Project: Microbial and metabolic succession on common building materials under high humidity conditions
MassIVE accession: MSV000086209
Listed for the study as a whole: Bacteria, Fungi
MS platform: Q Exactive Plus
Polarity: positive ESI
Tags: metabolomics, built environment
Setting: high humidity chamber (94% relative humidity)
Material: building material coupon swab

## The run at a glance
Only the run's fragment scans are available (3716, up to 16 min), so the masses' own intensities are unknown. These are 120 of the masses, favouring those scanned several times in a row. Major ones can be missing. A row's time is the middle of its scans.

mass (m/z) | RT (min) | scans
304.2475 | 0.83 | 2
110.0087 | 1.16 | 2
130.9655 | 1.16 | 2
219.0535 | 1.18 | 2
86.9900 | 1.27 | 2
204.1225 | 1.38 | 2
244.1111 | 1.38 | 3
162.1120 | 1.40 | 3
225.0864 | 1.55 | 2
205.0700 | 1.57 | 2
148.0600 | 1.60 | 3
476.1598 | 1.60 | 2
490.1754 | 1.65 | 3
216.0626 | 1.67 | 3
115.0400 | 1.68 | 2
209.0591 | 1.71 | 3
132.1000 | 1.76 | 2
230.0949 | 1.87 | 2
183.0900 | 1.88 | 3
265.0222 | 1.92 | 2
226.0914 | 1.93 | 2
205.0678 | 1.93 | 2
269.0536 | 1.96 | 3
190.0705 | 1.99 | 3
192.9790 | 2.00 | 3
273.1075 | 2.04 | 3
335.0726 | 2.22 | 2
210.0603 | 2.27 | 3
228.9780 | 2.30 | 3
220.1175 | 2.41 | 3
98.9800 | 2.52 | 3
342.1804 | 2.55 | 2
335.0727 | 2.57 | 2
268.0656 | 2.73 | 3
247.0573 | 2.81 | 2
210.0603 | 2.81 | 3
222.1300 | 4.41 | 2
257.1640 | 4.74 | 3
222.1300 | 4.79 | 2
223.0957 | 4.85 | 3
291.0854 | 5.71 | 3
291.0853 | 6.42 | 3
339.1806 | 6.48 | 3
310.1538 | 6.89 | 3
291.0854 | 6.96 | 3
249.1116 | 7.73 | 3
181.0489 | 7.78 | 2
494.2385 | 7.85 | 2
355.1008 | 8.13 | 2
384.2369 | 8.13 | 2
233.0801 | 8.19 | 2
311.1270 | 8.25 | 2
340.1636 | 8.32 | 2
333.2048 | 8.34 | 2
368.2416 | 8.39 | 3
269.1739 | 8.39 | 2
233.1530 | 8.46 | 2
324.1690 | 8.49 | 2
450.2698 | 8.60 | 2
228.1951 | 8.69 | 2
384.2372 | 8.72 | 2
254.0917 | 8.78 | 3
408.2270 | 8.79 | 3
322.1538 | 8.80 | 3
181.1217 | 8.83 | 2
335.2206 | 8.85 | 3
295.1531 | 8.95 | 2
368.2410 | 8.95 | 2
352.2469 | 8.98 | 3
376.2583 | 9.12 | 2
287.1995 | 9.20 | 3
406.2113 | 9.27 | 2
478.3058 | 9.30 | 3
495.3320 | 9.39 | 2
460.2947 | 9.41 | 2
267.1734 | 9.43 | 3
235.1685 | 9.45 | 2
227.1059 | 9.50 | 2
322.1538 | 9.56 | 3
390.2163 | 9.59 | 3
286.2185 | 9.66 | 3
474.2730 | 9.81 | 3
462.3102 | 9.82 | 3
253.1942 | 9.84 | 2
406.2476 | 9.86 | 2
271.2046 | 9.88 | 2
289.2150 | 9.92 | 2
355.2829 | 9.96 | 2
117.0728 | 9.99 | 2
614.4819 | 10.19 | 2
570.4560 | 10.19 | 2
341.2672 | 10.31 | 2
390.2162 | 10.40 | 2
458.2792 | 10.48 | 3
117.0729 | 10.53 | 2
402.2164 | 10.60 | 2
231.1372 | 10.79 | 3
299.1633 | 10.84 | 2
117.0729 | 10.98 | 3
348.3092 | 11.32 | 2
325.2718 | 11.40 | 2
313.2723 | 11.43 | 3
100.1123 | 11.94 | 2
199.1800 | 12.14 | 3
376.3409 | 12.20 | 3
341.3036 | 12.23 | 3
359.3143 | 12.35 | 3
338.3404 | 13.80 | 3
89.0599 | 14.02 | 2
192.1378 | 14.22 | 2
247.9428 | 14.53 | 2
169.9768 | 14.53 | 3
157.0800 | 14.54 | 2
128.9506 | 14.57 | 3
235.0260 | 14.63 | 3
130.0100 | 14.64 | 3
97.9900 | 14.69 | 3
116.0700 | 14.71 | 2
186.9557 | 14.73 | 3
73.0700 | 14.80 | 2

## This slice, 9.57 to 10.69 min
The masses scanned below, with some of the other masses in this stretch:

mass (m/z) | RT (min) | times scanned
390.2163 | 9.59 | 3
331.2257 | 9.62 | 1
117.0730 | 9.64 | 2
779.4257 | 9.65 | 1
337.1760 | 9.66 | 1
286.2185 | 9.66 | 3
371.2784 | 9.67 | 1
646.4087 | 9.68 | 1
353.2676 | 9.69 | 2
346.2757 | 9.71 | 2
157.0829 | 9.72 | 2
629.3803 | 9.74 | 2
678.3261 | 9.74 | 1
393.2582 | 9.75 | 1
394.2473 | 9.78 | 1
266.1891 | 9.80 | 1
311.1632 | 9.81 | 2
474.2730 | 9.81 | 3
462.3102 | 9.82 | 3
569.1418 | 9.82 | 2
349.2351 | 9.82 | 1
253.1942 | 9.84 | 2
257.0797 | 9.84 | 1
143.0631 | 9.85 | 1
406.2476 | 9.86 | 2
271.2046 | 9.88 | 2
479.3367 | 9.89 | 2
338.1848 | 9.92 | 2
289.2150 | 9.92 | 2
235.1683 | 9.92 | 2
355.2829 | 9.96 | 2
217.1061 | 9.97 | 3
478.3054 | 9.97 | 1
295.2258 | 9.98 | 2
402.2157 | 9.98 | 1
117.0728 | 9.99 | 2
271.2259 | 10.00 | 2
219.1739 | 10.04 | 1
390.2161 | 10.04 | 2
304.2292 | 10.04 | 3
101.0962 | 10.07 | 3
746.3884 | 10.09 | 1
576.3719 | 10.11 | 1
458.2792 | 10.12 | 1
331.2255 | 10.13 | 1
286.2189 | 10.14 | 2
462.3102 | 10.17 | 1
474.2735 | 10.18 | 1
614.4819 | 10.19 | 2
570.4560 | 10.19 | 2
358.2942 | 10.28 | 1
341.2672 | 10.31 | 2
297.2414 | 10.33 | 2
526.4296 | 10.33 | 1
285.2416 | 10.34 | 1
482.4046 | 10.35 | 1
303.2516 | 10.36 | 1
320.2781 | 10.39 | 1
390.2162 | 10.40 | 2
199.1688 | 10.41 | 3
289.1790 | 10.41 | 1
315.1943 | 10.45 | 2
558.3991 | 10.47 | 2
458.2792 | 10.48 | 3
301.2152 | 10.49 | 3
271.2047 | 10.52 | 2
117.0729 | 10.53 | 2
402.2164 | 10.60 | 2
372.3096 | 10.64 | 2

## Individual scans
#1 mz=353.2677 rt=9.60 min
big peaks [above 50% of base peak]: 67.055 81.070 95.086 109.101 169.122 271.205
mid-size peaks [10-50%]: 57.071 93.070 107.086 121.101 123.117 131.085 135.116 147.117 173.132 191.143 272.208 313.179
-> C21H37O4+; most likely C21H36O4 as [M+H]+. No structure assigned. Estimated probability 0.84.
Peak assignments:
271.205 C19H27O+
191.143 C13H19O+
173.132 C13H17+
169.122 C10H17O2+
147.117 C11H15+
135.116 C10H15+
131.085 C10H11+
123.117 C9H15+
121.101 C9H13+
109.101 C8H13+
107.086 C8H11+
95.086 C7H11+
93.070 C7H9+
81.070 C6H9+
67.055 C5H7+
57.071 C4H9+

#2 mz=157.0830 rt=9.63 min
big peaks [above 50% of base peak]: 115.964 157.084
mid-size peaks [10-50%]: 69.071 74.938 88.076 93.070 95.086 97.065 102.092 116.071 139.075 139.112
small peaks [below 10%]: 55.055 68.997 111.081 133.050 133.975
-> Best ion formula, uncertain: C6H14NaO3+. Another ion of the same compound would help confirm this. Much of the strong signal is not assigned to this ion.

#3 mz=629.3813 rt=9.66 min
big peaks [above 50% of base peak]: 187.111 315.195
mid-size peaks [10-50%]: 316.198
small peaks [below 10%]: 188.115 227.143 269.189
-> The ion is C40H53O6+. Estimated probability 0.96.
Peak assignments:
315.195 C20H27O3+
269.189 C19H25O+
187.111 C13H15O+

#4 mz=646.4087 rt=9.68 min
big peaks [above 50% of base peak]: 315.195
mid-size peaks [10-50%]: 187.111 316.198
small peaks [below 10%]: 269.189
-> Tentatively CC(C)c1ccc2c(c1)C(=O)CC1C(C)(C(=O)O)CCCC21C or a related isomer (C20H26O3, [2M+NH4]+). Another ion of the same compound would help confirm this. Estimated probability 0.67.
Peak assignments:
315.195 C20H27O3+
187.111 C13H15O+

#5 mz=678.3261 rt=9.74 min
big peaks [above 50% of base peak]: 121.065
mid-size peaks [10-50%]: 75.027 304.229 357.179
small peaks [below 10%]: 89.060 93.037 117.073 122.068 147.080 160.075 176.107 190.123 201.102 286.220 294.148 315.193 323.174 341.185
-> Best ion formula, uncertain: C39H44N5O6+. Estimated probability 0.66.
Peak assignments:
176.107 C11H14NO+
160.075 C10H10NO+
147.080 C10H11O+
121.065 C8H9O+

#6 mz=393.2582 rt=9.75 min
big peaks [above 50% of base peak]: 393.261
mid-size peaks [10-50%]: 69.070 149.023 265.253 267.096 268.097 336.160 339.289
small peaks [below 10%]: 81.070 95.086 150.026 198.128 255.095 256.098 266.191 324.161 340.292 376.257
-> Small ions: 95.086 C7H11+, 81.070 C6H9+, 69.070 C5H9+.

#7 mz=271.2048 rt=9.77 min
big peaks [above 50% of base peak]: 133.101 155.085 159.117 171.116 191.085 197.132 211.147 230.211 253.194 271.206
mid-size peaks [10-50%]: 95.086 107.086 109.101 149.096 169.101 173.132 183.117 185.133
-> The ion is C19H27O+. May be an in-source fragment. Estimated probability 1.00.
Peak assignments:
271.206 precursor
253.194 C19H25+ (H2O lost)
211.147 C16H19+ (C3H8O lost)
197.132 C15H17+ (C4H10O lost)
185.133 C14H17+ (C5H10O lost)
183.117 C14H15+ (C5H12O lost)
173.132 C13H17+ (C6H10O lost)
171.116 C13H15+
169.101 C13H13+
159.117 C12H15+
155.085 C12H11+
149.096 C10H13O+
133.101 C10H13+
109.101 C8H13+
107.086 C8H11+
95.086 C7H11+

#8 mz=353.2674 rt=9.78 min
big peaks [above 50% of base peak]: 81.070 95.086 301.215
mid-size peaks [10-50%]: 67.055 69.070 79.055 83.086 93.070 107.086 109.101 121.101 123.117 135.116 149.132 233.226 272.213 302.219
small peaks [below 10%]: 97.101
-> C21H37O4+; most likely C21H36O4 as [M+H]+. No structure assigned. Estimated probability 0.85.
Peak assignments:
301.215 C20H29O2+
272.213 C19H28O+•
233.226 C17H29+
149.132 C11H17+
135.116 C10H15+
123.117 C9H15+
121.101 C9H13+
109.101 C8H13+
107.086 C8H11+
97.101 C7H13+
95.086 C7H11+
93.070 C7H9+
83.086 C6H11+
81.070 C6H9+
79.055 C6H7+
69.070 C5H9+
67.055 C5H7+

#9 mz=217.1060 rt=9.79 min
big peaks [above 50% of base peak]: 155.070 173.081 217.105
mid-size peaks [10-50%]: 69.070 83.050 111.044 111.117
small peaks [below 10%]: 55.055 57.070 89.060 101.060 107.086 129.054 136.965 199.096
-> Tentative formulas, best first: C10H17O5+ 0.74. If right, neutral C10H16O5, [M+H]+. If C10H17O5+: peaks explained: 199.096 C10H15O4+, 173.081 C8H13O4+, 155.070 C8H11O3+, 129.054 C6H9O3+, 111.117 C8H15+, 111.044 C6H7O2+, 107.086 C8H11+, 101.060 C5H9O2+, 89.060 C4H9O2+, 83.050 C5H7O+, 69.070 C5H9+, 55.055 C4H7+.

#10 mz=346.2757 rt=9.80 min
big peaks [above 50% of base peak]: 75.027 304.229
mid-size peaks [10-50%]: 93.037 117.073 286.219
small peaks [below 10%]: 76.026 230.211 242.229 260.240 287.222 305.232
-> Mass differences fit C3H6 to 304.229. Tentative formulas, best first: C19H40NO2S+ 0.11.

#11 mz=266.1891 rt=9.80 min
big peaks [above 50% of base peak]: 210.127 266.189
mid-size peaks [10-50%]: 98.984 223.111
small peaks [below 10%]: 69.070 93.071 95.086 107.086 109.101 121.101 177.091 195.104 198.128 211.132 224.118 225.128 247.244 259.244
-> C19H24N+; most likely C19H23N as [M+H]+. No structure assigned. This scan alone may not settle the call. Estimated probability 0.79.
Peak assignments:
266.189 precursor
210.127 C15H16N+ (C4H8 lost)
198.128 C14H16N+ (C5H8 lost)
121.101 C9H13+
109.101 C8H13+
107.086 C8H11+
95.086 C7H11+
93.071 C7H9+
69.070 C5H9+

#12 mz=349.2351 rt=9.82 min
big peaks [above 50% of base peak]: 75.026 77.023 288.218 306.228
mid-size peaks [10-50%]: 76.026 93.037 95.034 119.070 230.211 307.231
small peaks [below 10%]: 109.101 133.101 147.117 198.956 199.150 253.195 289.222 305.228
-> Small ions: 147.117 C11H15+, 133.101 C10H13+, 119.070 C5H11O3+, 109.101 C8H13+, 77.023 C2H5O3+.

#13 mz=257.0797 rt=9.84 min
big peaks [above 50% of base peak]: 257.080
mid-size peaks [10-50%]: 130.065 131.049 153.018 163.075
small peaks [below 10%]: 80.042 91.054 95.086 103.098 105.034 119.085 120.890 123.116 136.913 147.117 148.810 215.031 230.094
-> Likely Pinocembrin, O=C1CC(c2ccccc2)Oc2cc(O)cc(O)c21 (C15H12O4, [M+H]+). Estimated probability 0.76.
Peak assignments:
257.080 precursor
153.018 C7H5O4+
131.049 C9H7O+
105.034 C7H5O+ benzoyl
91.054 C7H7+ benzyl/tropylium
Ranked candidates for C15H12O4 [M+H]+:
Pinocembrin, O=C1CC(c2ccccc2)Oc2cc(O)cc(O)c21, p=0.76
Pinocembrin chalcone, O=C(C=Cc1ccccc1)c1c(O)cc(O)cc1O, p=0.06
something else, p=0.18

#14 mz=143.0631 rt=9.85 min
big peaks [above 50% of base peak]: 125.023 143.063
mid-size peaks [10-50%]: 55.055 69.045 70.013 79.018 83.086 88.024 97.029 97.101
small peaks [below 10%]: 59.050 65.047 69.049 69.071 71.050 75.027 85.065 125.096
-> Best ion formula, uncertain: C6H11N2S+. The call may need more than this one scan.

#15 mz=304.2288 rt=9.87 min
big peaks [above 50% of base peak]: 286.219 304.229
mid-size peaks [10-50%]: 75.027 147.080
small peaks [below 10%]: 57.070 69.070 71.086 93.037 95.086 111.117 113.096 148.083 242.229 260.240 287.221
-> Mass differences fit H2O to 286.219. Small ions: 111.117 C8H15+, 95.086 C7H11+, 69.070 C5H9+. Tentative formulas, best first: C16H34NO2S+ 0.42.

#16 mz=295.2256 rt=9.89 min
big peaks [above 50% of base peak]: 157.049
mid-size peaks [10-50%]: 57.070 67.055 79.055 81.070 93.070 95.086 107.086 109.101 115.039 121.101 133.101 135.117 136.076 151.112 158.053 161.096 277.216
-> Best ion formula, uncertain: C18H31O3+. Estimated probability 0.80.
Peak assignments:
277.216 C18H29O2+ (H2O lost)
161.096 C11H13O+
151.112 C10H15O+
135.117 C10H15+
133.101 C10H13+
121.101 C9H13+
115.039 C5H7O3+
109.101 C8H13+
107.086 C8H11+
95.086 C7H11+
93.070 C7H9+
81.070 C6H9+
79.055 C6H7+
67.055 C5H7+
57.070 C4H9+

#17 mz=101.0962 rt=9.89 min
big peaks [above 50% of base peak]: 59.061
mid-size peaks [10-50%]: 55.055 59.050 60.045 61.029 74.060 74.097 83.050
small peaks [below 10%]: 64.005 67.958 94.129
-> Best ion formula, uncertain: C6H13O+. Much of the strong signal is not assigned to this ion.

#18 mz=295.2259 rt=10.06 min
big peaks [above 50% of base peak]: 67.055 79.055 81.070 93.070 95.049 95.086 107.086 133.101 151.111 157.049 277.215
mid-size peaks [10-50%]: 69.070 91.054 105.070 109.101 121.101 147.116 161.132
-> C18H31O3+; most likely C18H30O3 as [M+H]+. No structure assigned. Estimated probability 0.84. Likely class: Fatty Acyls.
Peak assignments:
277.215 C18H29O2+ (H2O lost)
161.132 C12H17+
151.111 C10H15O+
147.116 C11H15+
133.101 C10H13+
121.101 C9H13+
109.101 C8H13+
107.086 C8H11+
105.070 C8H9+
95.086 C7H11+
95.049 C6H7O+
93.070 C7H9+
91.054 C7H7+
81.070 C6H9+
79.055 C6H7+
69.070 C5H9+
67.055 C5H7+

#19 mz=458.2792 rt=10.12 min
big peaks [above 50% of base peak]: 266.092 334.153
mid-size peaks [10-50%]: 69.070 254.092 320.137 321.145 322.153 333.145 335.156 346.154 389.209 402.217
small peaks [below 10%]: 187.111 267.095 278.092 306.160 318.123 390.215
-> C29H36N3O2+; most likely C29H35N3O2 as [M+H]+. No structure assigned. Estimated probability 0.99.
Peak assignments:
402.217 C25H28N3O2+ (C4H8 lost)
389.209 C24H27N3O2+•
346.154 C21H20N3O2+
334.153 C20H20N3O2+
333.145 C20H19N3O2+•
322.153 C19H20N3O2+
318.123 C19H16N3O2+
306.160 C19H20N3O+
278.092 C16H12N3O2+
266.092 C15H12N3O2+
254.092 C14H12N3O2+
187.111 C13H15O+
69.070 C5H9+
Ranked candidates for C29H35N3O2 [M+H]+:
C=CC(C)(C)c1[nH]c2c(CC=C(C)C)cc(CC=C(C)C)cc2c1C=c1nc(O)c(=C)[nH]c1=O, p=0.09
C=CC(C)(C)c1[nH]c2ccc(CC=C(C)C)c(CC=C(C)C)c2c1C=c1nc(O)c(=C)[nH]c1=O, p=0.03
something else, p=0.88

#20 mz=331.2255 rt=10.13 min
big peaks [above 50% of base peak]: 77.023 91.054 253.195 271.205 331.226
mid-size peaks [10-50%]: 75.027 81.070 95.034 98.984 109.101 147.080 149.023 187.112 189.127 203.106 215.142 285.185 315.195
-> The ion is C21H31O3+. Estimated probability 1.00. Likely class: Prenol lipids.
Peak assignments:
331.226 precursor
315.195 C20H27O3+ (CH4 lost)
285.185 C19H25O2+ (C2H6O lost)
271.205 C19H27O+ (C2H4O2 lost)
253.195 C19H25+ (C2H6O3 lost)
215.142 C15H19O+
203.106 C13H15O2+
189.127 C13H17O+
187.112 C13H15O+
149.023 C8H5O3+
147.080 C10H11O+
109.101 C8H13+
91.054 C7H7+
81.070 C6H9+
77.023 C2H5O3+

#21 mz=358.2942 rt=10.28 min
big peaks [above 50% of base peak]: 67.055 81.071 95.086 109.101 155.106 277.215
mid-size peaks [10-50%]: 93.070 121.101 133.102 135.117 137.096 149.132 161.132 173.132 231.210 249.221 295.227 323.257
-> Best ion formula, uncertain: C20H40NO4+. Estimated probability 0.72.
Peak assignments:
323.257 C20H35O3+ (H2O + NH3 lost)
295.227 C18H31O3+
277.215 C18H29O2+
249.221 C17H29O+
231.210 C17H27+
173.132 C13H17+
161.132 C12H17+
155.106 C9H15O2+
149.132 C11H17+
137.096 C9H13O+
135.117 C10H15+
133.102 C10H13+
121.101 C9H13+
109.101 C8H13+
95.086 C7H11+
93.070 C7H9+
81.071 C6H9+
67.055 C5H7+

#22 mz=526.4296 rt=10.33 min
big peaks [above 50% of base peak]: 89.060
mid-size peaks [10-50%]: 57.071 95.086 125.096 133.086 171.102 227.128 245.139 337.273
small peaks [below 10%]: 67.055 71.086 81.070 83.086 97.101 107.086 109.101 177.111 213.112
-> C27H60NO8+; most likely C27H56O8 as [M+NH4]+. No structure assigned. Estimated probability 0.90.
Peak assignments:
245.139 C12H21O5+
227.128 C12H19O4+
213.112 C11H17O4+
171.102 C9H15O3+
125.096 C8H13O+
109.101 C8H13+
107.086 C8H11+
97.101 C7H13+
95.086 C7H11+
83.086 C6H11+
81.070 C6H9+
71.086 C5H11+
67.055 C5H7+
57.071 C4H9+

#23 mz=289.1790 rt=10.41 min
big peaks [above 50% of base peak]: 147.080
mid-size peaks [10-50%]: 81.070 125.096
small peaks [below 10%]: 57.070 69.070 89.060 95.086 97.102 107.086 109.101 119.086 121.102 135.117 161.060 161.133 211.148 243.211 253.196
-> The ion is C18H25O3+. Estimated probability 0.99.
Peak assignments:
211.148 C16H19+ (C2H6O3 lost)
161.133 C12H17+
161.060 C10H9O2+
147.080 C10H11O+
135.117 C10H15+
125.096 C8H13O+
121.102 C9H13+
119.086 C9H11+
109.101 C8H13+
107.086 C8H11+
97.102 C7H13+
95.086 C7H11+
81.070 C6H9+
69.070 C5H9+
57.070 C4H9+

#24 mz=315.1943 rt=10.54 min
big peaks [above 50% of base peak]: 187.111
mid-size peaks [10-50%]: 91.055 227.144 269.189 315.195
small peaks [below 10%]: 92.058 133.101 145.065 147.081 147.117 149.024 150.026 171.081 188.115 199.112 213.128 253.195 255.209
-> Tentative: 1,4a-dimethyl-9-oxo-7-propan-2-yl-3,4,10,10a-tetrahydro-2H-phenanthrene-1-carboxylic acid (C20H26O3, [M+H]+), CC(C)c1ccc2c(c1)C(=O)CC1C(C)(C(=O)O)CCCC21C, or a close isomer.
Peak assignments:
315.195 precursor
269.189 C19H25O+ (CH2O2 lost)
227.144 C16H19O+ (C4H8O2 lost)
213.128 C15H17O+
199.112 C14H15O+
187.111 C13H15O+
171.081 C12H11O+
147.081 C10H11O+
145.065 C10H9O+

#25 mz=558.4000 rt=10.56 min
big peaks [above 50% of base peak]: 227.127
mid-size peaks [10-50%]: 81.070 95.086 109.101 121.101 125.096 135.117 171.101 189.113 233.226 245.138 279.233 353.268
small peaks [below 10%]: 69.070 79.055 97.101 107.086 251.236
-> C30H56NO8+; most likely C30H52O8 as [M+NH4]+. No structure assigned. Estimated probability 0.92.
Peak assignments:
353.268 C21H37O4+
279.233 C18H31O2+
251.236 C17H31O+
245.138 C12H21O5+
233.226 C17H29+
227.127 C12H19O4+
189.113 C9H17O4+
171.101 C9H15O3+
135.117 C10H15+
125.096 C8H13O+
121.101 C9H13+
109.101 C8H13+
107.086 C8H11+
97.101 C7H13+
95.086 C7H11+
81.070 C6H9+
79.055 C6H7+
69.070 C5H9+

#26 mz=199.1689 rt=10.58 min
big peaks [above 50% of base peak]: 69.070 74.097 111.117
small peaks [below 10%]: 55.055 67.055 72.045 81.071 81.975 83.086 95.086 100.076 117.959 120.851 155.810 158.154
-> C12H23O2+; most likely C12H22O2 as [M+H]+. No structure assigned. Estimated probability 0.96.
Peak assignments:
111.117 C8H15+ (C4H8O2 lost)
95.086 C7H11+
83.086 C6H11+
81.071 C6H9+
69.070 C5H9+
67.055 C5H7+
55.055 C4H7+

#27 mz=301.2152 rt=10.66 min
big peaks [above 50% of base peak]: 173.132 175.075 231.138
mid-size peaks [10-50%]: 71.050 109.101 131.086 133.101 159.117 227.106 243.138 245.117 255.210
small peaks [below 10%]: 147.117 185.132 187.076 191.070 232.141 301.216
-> The ion is C20H29O2+. Estimated probability 1.00.
Peak assignments:
301.216 precursor
255.210 C19H27+ (CH2O2 lost)
243.138 C16H19O2+ (C4H10 lost)
231.138 C15H19O2+ (C5H10 lost)
187.076 C12H11O2+
185.132 C14H17+
175.075 C11H11O2+
173.132 C13H17+
159.117 C12H15+
147.117 C11H15+
133.101 C10H13+
131.086 C10H11+
109.101 C8H13+
71.050 C4H7O+

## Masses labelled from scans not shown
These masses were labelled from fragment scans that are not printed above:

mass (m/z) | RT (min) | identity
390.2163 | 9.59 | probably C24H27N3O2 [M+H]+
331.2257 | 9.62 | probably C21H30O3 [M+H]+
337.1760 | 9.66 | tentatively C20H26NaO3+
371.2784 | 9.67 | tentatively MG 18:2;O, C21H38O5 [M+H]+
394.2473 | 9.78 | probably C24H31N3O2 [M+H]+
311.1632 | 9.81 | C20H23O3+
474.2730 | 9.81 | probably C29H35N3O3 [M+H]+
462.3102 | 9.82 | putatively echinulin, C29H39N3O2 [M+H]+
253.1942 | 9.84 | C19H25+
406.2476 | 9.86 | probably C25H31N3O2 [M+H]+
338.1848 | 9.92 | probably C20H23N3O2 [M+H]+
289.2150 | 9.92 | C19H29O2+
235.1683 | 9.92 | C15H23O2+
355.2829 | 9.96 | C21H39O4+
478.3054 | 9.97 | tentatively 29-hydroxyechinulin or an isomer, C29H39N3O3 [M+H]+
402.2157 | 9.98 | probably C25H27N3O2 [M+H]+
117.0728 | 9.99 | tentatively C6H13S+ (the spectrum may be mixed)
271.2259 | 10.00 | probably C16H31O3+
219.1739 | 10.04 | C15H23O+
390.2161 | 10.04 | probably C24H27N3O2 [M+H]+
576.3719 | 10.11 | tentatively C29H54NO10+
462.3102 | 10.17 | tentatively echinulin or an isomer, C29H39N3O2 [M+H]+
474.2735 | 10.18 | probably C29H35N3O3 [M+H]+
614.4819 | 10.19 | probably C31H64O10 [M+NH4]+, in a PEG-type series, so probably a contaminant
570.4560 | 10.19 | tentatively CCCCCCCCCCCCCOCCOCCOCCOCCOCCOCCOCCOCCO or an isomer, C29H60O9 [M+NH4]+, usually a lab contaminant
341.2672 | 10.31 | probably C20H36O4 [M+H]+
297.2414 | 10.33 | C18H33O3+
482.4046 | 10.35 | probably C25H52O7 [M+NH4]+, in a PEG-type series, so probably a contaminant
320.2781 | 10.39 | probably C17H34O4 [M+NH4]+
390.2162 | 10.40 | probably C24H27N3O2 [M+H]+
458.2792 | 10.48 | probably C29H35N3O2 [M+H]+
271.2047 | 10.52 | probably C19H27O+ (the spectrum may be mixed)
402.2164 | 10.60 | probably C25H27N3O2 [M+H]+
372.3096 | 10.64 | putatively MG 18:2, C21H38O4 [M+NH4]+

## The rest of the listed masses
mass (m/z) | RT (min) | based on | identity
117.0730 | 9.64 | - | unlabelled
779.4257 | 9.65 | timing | probably [2M+H]+ of the molecule that gives 390.2163 (C24H27N3O2)
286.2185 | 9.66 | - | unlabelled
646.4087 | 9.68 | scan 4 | tentatively CC(C)c1ccc2c(c1)C(=O)CC1C(C)(C(=O)O)CCCC21C or an isomer, C20H26O3 [2M+NH4]+
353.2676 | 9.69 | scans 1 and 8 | probably C21H36O4 [M+H]+
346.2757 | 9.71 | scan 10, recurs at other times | unlabelled (perhaps background, or a peak's tail)
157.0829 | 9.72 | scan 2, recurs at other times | tentatively C6H14NaO3+ (the spectrum may be mixed) (perhaps background, or a peak's tail)
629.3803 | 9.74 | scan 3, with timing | probably [2M+H]+ of the molecule that gives 646.4087 (tentatively CC(C)c1ccc2c(c1)C(=O)CC1C(C)(C(=O)O)CCCC21C or an isomer)
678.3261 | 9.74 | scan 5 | tentatively C39H44N5O6+
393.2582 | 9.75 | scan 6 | unlabelled
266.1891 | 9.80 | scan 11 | probably C19H23N [M+H]+
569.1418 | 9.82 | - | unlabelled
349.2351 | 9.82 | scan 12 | unlabelled
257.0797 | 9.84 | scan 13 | likely Pinocembrin, C15H12O4 [M+H]+
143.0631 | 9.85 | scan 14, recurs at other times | tentatively C6H11N2S+ (perhaps background, or a peak's tail)
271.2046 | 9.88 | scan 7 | C19H27O+
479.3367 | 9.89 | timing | probably [M+NH4]+ of the molecule that gives 462.3102 (putatively echinulin)
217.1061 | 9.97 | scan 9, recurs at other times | unlabelled (perhaps background, or a peak's tail)
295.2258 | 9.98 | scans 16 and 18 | probably C18H30O3 [M+H]+
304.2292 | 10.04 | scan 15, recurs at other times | unlabelled (perhaps background, or a peak's tail)
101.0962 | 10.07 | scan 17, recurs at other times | tentatively C6H13O+ (the spectrum may be mixed) (perhaps background, or a peak's tail)
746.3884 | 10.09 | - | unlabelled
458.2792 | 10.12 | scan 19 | probably C29H35N3O2 [M+H]+
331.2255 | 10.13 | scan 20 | C21H31O3+
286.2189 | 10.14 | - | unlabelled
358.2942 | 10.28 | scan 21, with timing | probably [M+NH4]+ of the molecule that gives 341.2672 (C20H36O4)
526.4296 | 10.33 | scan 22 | probably C27H56O8 [M+NH4]+, in a PEG-type series, so probably a contaminant
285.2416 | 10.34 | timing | probably [M+H-H2O]+ of the molecule that gives 320.2781 (C17H34O4)
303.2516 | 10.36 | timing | probably [M+H]+ of the molecule that gives 320.2781 (C17H34O4)
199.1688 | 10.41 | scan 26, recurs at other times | probably C12H22O2 [M+H]+ (perhaps background, or a peak's tail)
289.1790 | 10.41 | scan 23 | C18H25O3+
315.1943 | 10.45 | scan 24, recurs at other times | tentatively 1,4a-dimethyl-9-oxo-7-propan-2-yl-3,4,10,10a-tetrahydro-2H-phenanthrene-1-carboxylic acid or an isomer, C20H26O3 [M+H]+ (perhaps background, or a peak's tail)
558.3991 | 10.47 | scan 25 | probably C30H52O8 [M+NH4]+
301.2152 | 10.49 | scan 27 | C20H29O2+
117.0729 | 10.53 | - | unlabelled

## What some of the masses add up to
- At 9.59 min, 2 masses probably come from one molecule, C24H27N3O2: 390.2163 [M+H]+ and 779.4257 [2M+H]+.
- At 9.68 min, 2 masses probably come from one molecule, tentatively CC(C)c1ccc2c(c1)C(=O)CC1C(C)(C(=O)O)CCCC21C or an isomer (C20H26O3): 646.4087 [2M+NH4]+ and 629.3803 [2M+H]+.
- At 9.82 min, 2 masses probably come from one molecule, putatively echinulin (C29H39N3O2): 462.3102 [M+H]+ and 479.3367 [M+NH4]+.
- At 10.31 min, 2 masses probably come from one molecule, C20H36O4: 341.2672 [M+H]+ and 358.2942 [M+NH4]+.
- At 10.39 min, 3 masses probably come from one molecule, C17H34O4: 320.2781 [M+NH4]+, 303.2516 [M+H]+ and 285.2416 [M+H-H2O]+.